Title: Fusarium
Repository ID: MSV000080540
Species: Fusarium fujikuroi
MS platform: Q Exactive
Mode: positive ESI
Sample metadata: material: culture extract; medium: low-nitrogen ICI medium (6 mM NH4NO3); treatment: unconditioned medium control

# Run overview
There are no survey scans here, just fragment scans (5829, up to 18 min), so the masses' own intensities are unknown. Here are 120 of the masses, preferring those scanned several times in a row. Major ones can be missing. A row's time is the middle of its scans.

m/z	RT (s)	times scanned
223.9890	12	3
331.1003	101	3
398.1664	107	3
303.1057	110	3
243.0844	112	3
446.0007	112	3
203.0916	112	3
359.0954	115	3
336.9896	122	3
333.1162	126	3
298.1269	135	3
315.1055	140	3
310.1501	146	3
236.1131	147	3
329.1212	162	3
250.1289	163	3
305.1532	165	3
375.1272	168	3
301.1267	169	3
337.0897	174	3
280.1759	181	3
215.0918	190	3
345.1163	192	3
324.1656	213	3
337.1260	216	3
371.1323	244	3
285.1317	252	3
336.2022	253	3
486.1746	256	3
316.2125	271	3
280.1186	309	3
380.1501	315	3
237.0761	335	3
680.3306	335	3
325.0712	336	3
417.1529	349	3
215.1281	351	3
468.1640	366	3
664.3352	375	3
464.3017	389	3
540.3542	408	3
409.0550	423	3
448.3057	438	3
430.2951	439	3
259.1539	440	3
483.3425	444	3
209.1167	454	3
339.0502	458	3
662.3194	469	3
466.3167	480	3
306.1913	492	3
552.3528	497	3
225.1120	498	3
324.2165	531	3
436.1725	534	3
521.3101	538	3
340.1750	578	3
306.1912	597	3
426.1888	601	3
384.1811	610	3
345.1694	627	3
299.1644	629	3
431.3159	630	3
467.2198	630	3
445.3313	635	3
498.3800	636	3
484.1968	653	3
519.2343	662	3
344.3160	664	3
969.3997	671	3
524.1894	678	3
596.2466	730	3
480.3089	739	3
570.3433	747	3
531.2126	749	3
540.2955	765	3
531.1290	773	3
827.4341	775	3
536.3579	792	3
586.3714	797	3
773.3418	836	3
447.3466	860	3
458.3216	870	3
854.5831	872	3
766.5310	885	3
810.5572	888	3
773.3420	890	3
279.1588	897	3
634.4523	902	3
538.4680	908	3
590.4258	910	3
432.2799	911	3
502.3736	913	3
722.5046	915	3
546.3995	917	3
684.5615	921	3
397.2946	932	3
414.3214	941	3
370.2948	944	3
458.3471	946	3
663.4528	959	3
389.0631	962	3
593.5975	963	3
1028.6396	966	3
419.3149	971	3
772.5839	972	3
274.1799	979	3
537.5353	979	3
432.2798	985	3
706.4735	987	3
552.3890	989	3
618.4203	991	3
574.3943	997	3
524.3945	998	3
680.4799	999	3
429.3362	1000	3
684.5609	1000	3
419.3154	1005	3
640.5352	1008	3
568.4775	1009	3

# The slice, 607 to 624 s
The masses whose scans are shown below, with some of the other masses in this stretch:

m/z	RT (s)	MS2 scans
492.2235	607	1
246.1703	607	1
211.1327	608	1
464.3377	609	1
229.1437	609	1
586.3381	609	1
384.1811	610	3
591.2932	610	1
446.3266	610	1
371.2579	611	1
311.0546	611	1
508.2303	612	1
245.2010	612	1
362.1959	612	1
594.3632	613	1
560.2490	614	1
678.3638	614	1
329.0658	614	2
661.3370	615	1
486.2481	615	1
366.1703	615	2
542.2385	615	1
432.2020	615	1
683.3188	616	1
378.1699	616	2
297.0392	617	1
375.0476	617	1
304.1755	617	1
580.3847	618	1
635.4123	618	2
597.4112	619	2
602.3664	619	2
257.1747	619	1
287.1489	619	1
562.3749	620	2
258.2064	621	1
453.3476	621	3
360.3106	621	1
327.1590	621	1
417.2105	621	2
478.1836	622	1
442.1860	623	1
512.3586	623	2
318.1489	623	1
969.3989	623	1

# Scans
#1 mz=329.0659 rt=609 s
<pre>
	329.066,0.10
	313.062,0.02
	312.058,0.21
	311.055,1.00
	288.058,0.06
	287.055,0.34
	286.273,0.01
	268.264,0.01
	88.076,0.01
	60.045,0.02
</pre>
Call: Ion C17H13O7+, likely [M+H]+ of C17H12O7; structure open.
Peak assignments: m/z 287.055 C15H11O6+ (loss of C2H2O); m/z 311.055 C17H11O6+ (loss of H2O); m/z 329.066 C17H13O7+ (precursor)

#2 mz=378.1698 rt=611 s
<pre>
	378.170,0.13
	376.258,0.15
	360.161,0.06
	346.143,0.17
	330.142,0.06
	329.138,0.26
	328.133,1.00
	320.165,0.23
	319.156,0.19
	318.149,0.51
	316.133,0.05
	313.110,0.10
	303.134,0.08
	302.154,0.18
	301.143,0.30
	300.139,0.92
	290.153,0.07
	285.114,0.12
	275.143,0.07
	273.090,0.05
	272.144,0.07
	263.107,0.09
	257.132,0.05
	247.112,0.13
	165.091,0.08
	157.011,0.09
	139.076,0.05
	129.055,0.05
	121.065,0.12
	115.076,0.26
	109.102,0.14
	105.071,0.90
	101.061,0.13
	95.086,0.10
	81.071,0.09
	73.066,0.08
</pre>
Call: Ion formula probably C23H24NO4+.
Peak assignments: m/z 73.066 C4H9O+; m/z 81.071 C6H9+; m/z 95.086 C7H11+; m/z 101.061 C5H9O2+; m/z 105.071 C8H9+; m/z 109.102 C8H13+; m/z 115.076 C6H11O2+; m/z 121.065 C8H9O+; m/z 129.055 C6H9O3+; m/z 139.076 C8H11O2+; m/z 165.091 C10H13O2+; m/z 247.112 C18H15O+; m/z 257.132 C20H17+; m/z 263.107 C18H15O2+; m/z 272.144 C20H18N+; m/z 275.143 C20H19O+; m/z 285.114 C17H17O4+ (loss of C6H7N); m/z 300.139 C21H18NO+ (loss of C2H6O3); m/z 302.154 C21H20NO+ (loss of C2H4O3); m/z 316.133 C21H18NO2+ (loss of C2H6O2); m/z 318.149 C21H20NO2+ (loss of C2H4O2); m/z 319.156 C21H21NO2+•; m/z 320.165 C21H22NO2+ (loss of C2H2O2); m/z 328.133 C22H18NO2+; m/z 346.143 C22H20NO3+ (loss of CH4O); m/z 360.161 C23H22NO3+ (loss of H2O); m/z 378.170 C23H24NO4+ (precursor)

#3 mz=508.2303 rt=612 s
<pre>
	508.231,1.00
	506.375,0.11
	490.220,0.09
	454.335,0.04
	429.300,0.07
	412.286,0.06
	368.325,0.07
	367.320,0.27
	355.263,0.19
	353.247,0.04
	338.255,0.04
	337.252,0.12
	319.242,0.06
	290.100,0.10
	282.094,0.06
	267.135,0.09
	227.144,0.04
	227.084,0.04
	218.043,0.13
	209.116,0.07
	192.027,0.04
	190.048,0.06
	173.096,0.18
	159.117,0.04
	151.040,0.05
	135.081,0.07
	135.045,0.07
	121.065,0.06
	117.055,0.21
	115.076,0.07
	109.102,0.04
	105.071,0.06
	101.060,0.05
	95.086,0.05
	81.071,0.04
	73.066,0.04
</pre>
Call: Neutral losses: H2O to 490.220. By mass alone: 159.117 C12H15+, 121.065 C8H9O+, 117.055 C5H9O3+, 115.076 C6H11O2+, 109.102 C8H13+, 105.071 C8H9+, 101.060 C5H9O2+, 95.086 C7H11+, 81.071 C6H9+, 73.066 C4H9O+.

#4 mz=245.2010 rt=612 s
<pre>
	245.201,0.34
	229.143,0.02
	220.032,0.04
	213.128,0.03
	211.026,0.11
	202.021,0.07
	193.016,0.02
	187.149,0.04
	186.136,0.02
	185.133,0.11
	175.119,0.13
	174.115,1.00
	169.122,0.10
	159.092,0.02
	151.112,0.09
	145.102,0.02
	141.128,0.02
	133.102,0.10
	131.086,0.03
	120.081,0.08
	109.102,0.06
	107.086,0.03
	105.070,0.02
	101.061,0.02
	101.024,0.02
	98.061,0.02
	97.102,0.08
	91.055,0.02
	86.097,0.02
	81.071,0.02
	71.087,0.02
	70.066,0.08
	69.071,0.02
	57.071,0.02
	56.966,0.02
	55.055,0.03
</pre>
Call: Ion formula C16H25N2+; adduct and structure open.
Peak assignments: m/z 70.066 C4H8N+; m/z 97.102 C7H13+; m/z 109.102 C8H13+; m/z 120.081 C8H10N+; m/z 133.102 C10H13+; m/z 174.115 C11H14N2+•; m/z 185.133 C14H17+ (loss of C2H8N2); m/z 245.201 C16H25N2+ (precursor)

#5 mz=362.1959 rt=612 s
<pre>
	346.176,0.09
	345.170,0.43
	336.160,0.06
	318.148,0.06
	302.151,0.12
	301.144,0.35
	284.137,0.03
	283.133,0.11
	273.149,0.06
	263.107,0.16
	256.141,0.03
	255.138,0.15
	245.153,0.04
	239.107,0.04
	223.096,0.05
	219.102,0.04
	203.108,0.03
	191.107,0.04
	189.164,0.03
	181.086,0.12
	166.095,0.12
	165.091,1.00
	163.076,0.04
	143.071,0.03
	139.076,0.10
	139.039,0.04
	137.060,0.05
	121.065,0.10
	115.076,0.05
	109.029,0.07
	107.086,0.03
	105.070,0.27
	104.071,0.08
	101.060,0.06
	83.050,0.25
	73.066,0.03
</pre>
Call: Ion formula C20H28NO5+; adduct and structure open.
Peak assignments: m/z 83.050 C5H7O+; m/z 101.060 C5H9O2+; m/z 105.070 C8H9+; m/z 109.029 C6H5O2+; m/z 115.076 C6H11O2+; m/z 121.065 C8H9O+; m/z 137.060 C8H9O2+; m/z 139.076 C8H11O2+; m/z 163.076 C10H11O2+; m/z 165.091 C10H13O2+; m/z 181.086 C10H13O3+; m/z 191.107 C12H15O2+; m/z 219.102 C13H15O3+; m/z 255.138 C17H19O2+; m/z 263.107 C18H15O2+; m/z 273.149 C17H21O3+ (loss of C3H7NO2); m/z 283.133 C18H19O3+; m/z 301.144 C18H21O4+ (loss of C2H7NO); m/z 302.151 C18H22O4+•; m/z 345.170 C20H25O5+ (loss of NH3)

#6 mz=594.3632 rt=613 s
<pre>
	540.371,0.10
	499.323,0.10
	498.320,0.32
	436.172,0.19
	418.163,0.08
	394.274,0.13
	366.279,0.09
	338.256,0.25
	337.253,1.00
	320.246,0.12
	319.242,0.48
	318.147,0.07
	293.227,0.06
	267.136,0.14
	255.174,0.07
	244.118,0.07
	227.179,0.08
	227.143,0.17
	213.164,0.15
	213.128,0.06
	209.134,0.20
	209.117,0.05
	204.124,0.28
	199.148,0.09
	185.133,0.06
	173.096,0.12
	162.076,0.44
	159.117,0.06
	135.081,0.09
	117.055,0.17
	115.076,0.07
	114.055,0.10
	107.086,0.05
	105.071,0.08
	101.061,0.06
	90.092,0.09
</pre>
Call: Ion formula probably C32H52NO9+. Likely class: Steroids and steroid derivatives.
Peak assignments: m/z 90.092 C4H12NO+; m/z 101.061 C5H9O2+; m/z 105.071 C8H9+; m/z 107.086 C8H11+; m/z 114.055 C5H8NO2+; m/z 115.076 C6H11O2+; m/z 117.055 C5H9O3+; m/z 135.081 C9H11O+; m/z 159.117 C12H15+; m/z 162.076 C6H12NO4+; m/z 173.096 C12H13O+; m/z 185.133 C14H17+; m/z 199.148 C15H19+; m/z 204.124 C9H18NO4+; m/z 209.134 C16H17+; m/z 213.128 C15H17O+; m/z 213.164 C16H21+; m/z 227.143 C16H19O+; m/z 244.118 C11H18NO5+; m/z 293.227 C22H29+; m/z 319.242 C24H31+; m/z 337.253 C24H33O+; m/z 366.279 C25H36NO+; m/z 394.274 C23H38O5+•; m/z 436.172 C22H28O9+•; m/z 498.320 C27H46O8+•

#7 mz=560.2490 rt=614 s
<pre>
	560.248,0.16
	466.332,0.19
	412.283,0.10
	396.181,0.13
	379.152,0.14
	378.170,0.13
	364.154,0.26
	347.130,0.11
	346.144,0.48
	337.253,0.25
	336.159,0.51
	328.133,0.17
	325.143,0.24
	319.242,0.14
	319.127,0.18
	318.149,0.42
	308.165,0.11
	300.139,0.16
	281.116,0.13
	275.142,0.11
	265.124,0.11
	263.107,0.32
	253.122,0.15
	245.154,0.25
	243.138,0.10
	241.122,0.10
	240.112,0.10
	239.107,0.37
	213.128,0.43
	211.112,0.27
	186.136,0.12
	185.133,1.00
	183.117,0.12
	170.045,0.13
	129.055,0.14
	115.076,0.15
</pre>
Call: Ion C29H38NO10+, likely [M+H]+ of C29H37NO10; structure open.
Peak assignments: m/z 115.076 C6H11O2+; m/z 129.055 C6H9O3+; m/z 170.045 C7H8NO4+; m/z 183.117 C14H15+; m/z 185.133 C14H17+; m/z 211.112 C15H15O+; m/z 213.128 C15H17O+; m/z 239.107 C16H15O2+; m/z 241.122 C16H17O2+; m/z 243.138 C16H19O2+; m/z 245.154 C16H21O2+; m/z 253.122 C17H17O2+; m/z 263.107 C18H15O2+; m/z 265.124 C18H17O2+; m/z 300.139 C21H18NO+; m/z 308.165 C20H22NO2+; m/z 318.149 C21H20NO2+; m/z 319.127 C13H21NO8+•; m/z 319.242 C24H31+; m/z 325.143 C20H21O4+; m/z 336.159 C21H22NO3+; m/z 337.253 C24H33O+; m/z 364.154 C22H22NO4+; m/z 378.170 C23H24NO4+; m/z 396.181 C23H26NO5+; m/z 560.248 C29H38NO10+ (precursor)

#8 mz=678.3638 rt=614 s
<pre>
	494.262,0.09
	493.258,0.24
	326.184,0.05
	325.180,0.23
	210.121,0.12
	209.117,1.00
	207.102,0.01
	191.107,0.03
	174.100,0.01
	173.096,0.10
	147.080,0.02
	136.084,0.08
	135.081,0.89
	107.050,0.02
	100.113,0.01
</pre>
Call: [M+NH4]+ of C39H48O9; best candidate, uncertain: CC(C)(c1ccc(OCC(O)CO)cc1)c1ccc(OCC(O)COc2ccc(C(C)(C)c3ccc(OCC(O)CO)cc3)cc2)cc1. Likely class: Benzene and substituted derivatives.
Peak assignments: m/z 135.081 C9H11O+; m/z 173.096 C12H13O+; m/z 209.117 C12H17O3+; m/z 325.180 C21H25O3+; m/z 493.258 C30H37O6+
Chance of each structure for C39H48O9 [M+NH4]+: CC(C)(c1ccc(OCC(O)CO)cc1)c1ccc(OCC(O)COc2ccc(C(C)(C)c3ccc(OCC(O)CO)cc3)cc2)cc1 56%; COC(O)COc1ccc(C(C)(C)c2ccc(OCC(O)COc3ccc(C(C)(C)c4ccc(OCC(O)OC)cc4)cc3)cc2)cc1 9%; not listed 35%

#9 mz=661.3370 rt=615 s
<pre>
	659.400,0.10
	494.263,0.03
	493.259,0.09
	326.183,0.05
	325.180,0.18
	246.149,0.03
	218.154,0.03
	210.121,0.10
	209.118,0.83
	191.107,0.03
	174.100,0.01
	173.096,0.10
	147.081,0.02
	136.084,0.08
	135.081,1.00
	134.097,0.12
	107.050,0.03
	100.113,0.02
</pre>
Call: Elutes with scan 8, and together they fit one molecule, C39H48O9, as [M+NH4]+ there and [M+H]+ here. [M+H]+ of C39H48O9; best candidate, uncertain: CC(C)(c1ccc(OCC(O)CO)cc1)c1ccc(OCC(O)COc2ccc(C(C)(C)c3ccc(OCC(O)CO)cc3)cc2)cc1. Likely class: Benzene and substituted derivatives.
Peak assignments: m/z 135.081 C9H11O+; m/z 173.096 C12H13O+; m/z 209.118 C12H17O3+; m/z 325.180 C21H25O3+; m/z 493.259 C30H37O6+
Chance of each structure for C39H48O9 [M+H]+: CC(C)(c1ccc(OCC(O)CO)cc1)c1ccc(OCC(O)COc2ccc(C(C)(C)c3ccc(OCC(O)CO)cc3)cc2)cc1 66%; COC(O)COc1ccc(C(C)(C)c2ccc(OCC(O)COc3ccc(C(C)(C)c4ccc(OCC(O)OC)cc4)cc3)cc2)cc1 11%; not listed 23%

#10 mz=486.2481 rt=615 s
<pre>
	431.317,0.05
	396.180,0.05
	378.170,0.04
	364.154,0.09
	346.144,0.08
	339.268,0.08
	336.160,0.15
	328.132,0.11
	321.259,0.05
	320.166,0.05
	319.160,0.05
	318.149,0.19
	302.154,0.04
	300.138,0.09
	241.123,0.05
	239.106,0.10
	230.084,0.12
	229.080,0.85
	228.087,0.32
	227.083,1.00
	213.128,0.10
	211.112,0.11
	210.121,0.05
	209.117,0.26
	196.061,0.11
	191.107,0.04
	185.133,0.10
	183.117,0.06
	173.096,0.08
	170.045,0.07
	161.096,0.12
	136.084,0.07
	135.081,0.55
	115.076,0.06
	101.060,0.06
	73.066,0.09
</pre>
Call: Ion formula probably C27H36NO7+. Another ion of the same compound would help confirm this.

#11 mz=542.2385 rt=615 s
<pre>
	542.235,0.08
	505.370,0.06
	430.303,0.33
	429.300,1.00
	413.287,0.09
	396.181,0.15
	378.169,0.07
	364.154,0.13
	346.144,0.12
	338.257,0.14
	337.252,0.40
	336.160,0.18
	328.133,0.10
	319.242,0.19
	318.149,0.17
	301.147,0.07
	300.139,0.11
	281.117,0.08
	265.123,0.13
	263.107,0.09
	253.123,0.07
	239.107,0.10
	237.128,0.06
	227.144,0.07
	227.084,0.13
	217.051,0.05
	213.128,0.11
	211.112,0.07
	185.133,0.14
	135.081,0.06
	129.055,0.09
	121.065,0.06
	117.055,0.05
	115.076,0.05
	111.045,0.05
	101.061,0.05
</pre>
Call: Ion formula C29H36NO9+; adduct and structure open. Another ion of the same compound would help confirm this.
Peak assignments: m/z 101.061 C5H9O2+; m/z 111.045 C6H7O2+; m/z 115.076 C6H11O2+; m/z 117.055 C5H9O3+; m/z 121.065 C8H9O+; m/z 129.055 C6H9O3+; m/z 135.081 C9H11O+; m/z 185.133 C14H17+; m/z 211.112 C15H15O+; m/z 213.128 C15H17O+; m/z 217.051 C12H9O4+; m/z 227.144 C16H19O+; m/z 237.128 C17H17O+; m/z 239.107 C16H15O2+; m/z 253.123 C17H17O2+; m/z 263.107 C18H15O2+; m/z 265.123 C18H17O2+; m/z 281.117 C18H17O3+; m/z 300.139 C21H18NO+; m/z 318.149 C21H20NO2+; m/z 319.242 C24H31+; m/z 328.133 C19H20O5+•; m/z 336.160 C21H22NO3+; m/z 337.252 C24H33O+; m/z 346.144 C22H20NO3+; m/z 364.154 C22H22NO4+; m/z 396.181 C23H26NO5+; m/z 542.235 C29H36NO9+ (precursor)

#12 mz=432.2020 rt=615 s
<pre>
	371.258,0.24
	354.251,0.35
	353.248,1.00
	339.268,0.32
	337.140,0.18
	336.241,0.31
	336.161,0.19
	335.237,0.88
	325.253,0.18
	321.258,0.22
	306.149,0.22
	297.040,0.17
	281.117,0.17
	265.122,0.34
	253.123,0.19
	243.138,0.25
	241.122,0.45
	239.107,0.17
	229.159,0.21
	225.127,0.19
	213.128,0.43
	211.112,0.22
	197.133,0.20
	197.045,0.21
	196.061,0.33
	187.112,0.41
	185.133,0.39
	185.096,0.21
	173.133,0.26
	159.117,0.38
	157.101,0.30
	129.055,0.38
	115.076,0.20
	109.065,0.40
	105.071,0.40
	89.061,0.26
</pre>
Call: Probably not a sample metabolite as such: calcium adduct ion, CaC18H33N4O4Na+.

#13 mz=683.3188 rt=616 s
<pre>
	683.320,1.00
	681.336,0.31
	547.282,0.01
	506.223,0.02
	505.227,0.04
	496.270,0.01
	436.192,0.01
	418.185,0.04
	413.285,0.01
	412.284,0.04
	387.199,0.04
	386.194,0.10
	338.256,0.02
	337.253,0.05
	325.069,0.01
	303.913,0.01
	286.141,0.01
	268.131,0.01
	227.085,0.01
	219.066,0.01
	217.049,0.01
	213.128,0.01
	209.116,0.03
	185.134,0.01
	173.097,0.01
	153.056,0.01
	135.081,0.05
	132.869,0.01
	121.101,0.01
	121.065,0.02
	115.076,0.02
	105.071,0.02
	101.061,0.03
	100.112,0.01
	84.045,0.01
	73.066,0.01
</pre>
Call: Comes out with scan 8, and together they fit one molecule, C39H48O9, as [M+NH4]+ there and [M+Na]+ here. That would make the ion C39H48NaO9+.

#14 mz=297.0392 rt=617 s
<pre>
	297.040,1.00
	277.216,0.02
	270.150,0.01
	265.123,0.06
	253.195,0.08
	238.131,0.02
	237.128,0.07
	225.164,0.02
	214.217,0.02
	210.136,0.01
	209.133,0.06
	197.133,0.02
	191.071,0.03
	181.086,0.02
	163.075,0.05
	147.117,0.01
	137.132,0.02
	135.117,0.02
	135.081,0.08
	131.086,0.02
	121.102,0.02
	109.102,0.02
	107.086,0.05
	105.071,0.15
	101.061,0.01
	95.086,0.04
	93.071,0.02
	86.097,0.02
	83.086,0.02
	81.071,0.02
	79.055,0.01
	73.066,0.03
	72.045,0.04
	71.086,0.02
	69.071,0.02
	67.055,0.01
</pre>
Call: By mass alone: 101.061 C5H9O2+, 95.086 C7H11+, 93.071 C7H9+, 86.097 C5H12N+, 83.086 C6H11+, 81.071 C6H9+, 79.055 C6H7+, 73.066 C4H9O+, 71.086 C5H11+, 67.055 C5H7+.

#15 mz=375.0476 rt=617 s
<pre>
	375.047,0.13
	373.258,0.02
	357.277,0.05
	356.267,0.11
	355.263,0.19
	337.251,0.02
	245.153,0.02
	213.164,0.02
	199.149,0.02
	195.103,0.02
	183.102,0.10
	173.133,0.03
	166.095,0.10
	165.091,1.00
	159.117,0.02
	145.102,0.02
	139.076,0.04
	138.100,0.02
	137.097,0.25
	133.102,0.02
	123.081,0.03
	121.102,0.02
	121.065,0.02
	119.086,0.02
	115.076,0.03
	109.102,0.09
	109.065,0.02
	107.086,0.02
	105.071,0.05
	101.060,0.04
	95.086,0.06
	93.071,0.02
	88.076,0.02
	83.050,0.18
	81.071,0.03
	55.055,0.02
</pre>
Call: Ranked ion formulas (unconfirmed): C14H16O10P+, score 0.22. By mass alone: 137.097 C9H13O+, 109.102 C8H13+, 105.071 C8H9+, 95.086 C7H11+, 83.050 C5H7O+.

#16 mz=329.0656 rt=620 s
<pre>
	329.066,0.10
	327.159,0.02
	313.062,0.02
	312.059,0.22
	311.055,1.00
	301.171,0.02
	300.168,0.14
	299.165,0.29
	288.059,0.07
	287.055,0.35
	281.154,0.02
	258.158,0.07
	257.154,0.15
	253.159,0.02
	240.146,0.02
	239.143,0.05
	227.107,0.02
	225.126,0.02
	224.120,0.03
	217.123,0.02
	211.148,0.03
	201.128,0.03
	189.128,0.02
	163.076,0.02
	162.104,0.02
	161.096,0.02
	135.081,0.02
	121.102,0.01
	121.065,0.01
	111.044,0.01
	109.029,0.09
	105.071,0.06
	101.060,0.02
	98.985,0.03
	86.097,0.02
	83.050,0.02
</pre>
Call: Ion C17H13O7+, likely [M+H]+ of C17H12O7; structure open.
Peak assignments: m/z 109.029 C6H5O2+; m/z 287.055 C15H11O6+ (loss of C2H2O); m/z 311.055 C17H11O6+ (loss of H2O); m/z 329.066 C17H13O7+ (precursor)

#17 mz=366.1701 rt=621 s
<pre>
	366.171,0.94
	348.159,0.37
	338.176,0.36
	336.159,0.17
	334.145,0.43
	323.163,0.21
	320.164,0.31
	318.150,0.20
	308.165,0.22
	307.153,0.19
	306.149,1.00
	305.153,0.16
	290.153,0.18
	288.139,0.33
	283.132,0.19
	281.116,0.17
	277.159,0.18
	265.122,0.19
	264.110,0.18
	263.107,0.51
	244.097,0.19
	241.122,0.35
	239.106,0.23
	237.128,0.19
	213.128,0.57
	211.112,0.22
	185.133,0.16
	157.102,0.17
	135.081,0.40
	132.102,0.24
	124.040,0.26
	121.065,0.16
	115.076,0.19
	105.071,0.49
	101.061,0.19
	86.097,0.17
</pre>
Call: Ion formula C22H24NO4+; adduct and structure open.
Peak assignments: m/z 86.097 C5H12N+; m/z 101.061 C5H9O2+; m/z 105.071 C8H9+; m/z 115.076 C6H11O2+; m/z 121.065 C8H9O+; m/z 124.040 C6H6NO2+; m/z 132.102 C6H14NO2+; m/z 135.081 C9H11O+; m/z 157.102 C12H13+; m/z 185.133 C14H17+; m/z 211.112 C15H15O+; m/z 213.128 C15H17O+; m/z 237.128 C17H17O+; m/z 239.106 C16H15O2+; m/z 241.122 C16H17O2+; m/z 244.097 C14H14NO3+; m/z 263.107 C18H15O2+; m/z 265.122 C18H17O2+; m/z 277.159 C20H21O+ (loss of C2H3NO3); m/z 288.139 C20H18NO+ (loss of C2H6O3); m/z 306.149 C20H20NO2+ (loss of C2H4O2); m/z 308.165 C20H22NO2+ (loss of C2H2O2); m/z 318.150 C21H20NO2+ (loss of CH4O2); m/z 334.145 C21H20NO3+ (loss of CH4O); m/z 338.176 C21H24NO3+ (loss of CO); m/z 348.159 C22H22NO3+ (loss of H2O); m/z 366.171 C22H24NO4+ (precursor)

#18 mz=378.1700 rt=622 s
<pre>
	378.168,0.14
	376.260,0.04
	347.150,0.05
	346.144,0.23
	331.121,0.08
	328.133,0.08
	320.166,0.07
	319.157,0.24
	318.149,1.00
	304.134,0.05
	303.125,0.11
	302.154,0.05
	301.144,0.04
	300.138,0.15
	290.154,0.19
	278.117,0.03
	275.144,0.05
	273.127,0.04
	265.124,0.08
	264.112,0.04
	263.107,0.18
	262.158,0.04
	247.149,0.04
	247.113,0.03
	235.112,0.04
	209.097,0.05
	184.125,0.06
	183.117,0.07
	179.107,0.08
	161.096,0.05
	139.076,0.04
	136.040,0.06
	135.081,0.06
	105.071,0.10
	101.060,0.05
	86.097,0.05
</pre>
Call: Ion formula probably C23H24NO4+.
Peak assignments: m/z 86.097 C5H12N+; m/z 101.060 C5H9O2+; m/z 105.071 C8H9+; m/z 135.081 C9H11O+; m/z 136.040 C7H6NO2+; m/z 139.076 C8H11O2+; m/z 161.096 C11H13O+; m/z 179.107 C11H15O2+; m/z 183.117 C14H15+; m/z 209.097 C15H13O+; m/z 235.112 C17H15O+; m/z 263.107 C18H15O2+; m/z 265.124 C18H17O2+; m/z 275.144 C20H19O+; m/z 290.154 C20H20NO+ (loss of C3H4O3); m/z 300.138 C21H18NO+ (loss of C2H6O3); m/z 302.154 C21H20NO+ (loss of C2H4O3); m/z 304.134 C20H18NO2+ (loss of C3H6O2); m/z 318.149 C21H20NO2+ (loss of C2H4O2); m/z 319.157 C21H21NO2+•; m/z 320.166 C21H22NO2+ (loss of C2H2O2); m/z 328.133 C22H18NO2+; m/z 346.144 C22H20NO3+ (loss of CH4O); m/z 378.168 C23H24NO4+ (precursor)

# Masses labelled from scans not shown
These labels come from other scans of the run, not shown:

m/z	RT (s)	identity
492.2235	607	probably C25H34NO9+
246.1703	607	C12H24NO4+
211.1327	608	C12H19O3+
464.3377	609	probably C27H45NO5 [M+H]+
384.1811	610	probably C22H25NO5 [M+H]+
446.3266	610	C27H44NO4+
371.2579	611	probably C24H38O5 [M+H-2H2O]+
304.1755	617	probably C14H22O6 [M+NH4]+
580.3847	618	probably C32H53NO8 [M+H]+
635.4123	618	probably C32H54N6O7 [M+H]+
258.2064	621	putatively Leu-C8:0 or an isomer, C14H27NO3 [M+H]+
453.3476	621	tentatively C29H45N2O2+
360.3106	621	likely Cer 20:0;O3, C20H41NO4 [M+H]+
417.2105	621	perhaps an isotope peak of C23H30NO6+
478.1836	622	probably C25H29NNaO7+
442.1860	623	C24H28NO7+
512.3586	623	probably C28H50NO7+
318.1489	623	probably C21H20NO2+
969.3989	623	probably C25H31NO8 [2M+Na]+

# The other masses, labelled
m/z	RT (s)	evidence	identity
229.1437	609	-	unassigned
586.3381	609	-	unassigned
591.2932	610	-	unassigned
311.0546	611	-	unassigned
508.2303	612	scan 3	unassigned
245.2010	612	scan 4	C16H25N2+
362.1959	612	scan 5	C20H28NO5+
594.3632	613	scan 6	tentatively C32H52NO9+
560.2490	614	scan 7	probably C29H37NO10 [M+H]+
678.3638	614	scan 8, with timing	probably [M+NH4]+ of the molecule that gives 661.3370 (C39H48O9), usually a lab contaminant
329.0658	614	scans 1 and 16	probably C17H12O7 [M+H]+
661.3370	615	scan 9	tentatively CC(C)(c1ccc(OCC(O)CO)cc1)c1ccc(OCC(O)COc2ccc(C(C)(C)c3ccc(OCC(O)CO)cc3)cc2)cc1, C39H48O9 [M+H]+, usually a lab contaminant
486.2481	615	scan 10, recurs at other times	tentatively C27H36NO7+ (perhaps background, or a peak's tail)
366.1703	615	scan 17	C22H24NO4+
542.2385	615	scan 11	probably C29H36NO9+
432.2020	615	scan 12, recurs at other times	probably a calcium adduct ion (perhaps background, or a peak's tail)
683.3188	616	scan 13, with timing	probably [M+Na]+ of the molecule that gives 661.3370 (C39H48O9), usually a lab contaminant
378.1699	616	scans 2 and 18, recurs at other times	tentatively C23H24NO4+ (perhaps background, or a peak's tail)
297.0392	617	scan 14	unassigned
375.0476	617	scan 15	unassigned
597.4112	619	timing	probably [M+NH4]+ of the molecule that gives 580.3847 (C32H53NO8)
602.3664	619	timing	probably [M+Na]+ of the molecule that gives 580.3847 (C32H53NO8)
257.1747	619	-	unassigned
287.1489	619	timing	probably [M+H]+ of the molecule that gives 304.1755 (C14H22O6)
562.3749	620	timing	probably [M+H-H2O]+ of the molecule that gives 580.3847 (C32H53NO8)
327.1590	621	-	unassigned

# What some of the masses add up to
- At 615 s, 3 masses probably come from one molecule, tentatively CC(C)(c1ccc(OCC(O)CO)cc1)c1ccc(OCC(O)COc2ccc(C(C)(C)c3ccc(OCC(O)CO)cc3)cc2)cc1 (C39H48O9), usually a lab contaminant: 661.3370 [M+H]+, 683.3188 [M+Na]+ and 678.3638 [M+NH4]+.
- At 617 s, 2 masses probably come from one molecule, C14H22O6: 304.1755 [M+NH4]+ and 287.1489 [M+H]+.
- At 618 s, 4 masses probably come from one molecule, C32H53NO8: 580.3847 [M+H]+, 602.3664 [M+Na]+, 597.4112 [M+NH4]+ and 562.3749 [M+H-H2O]+.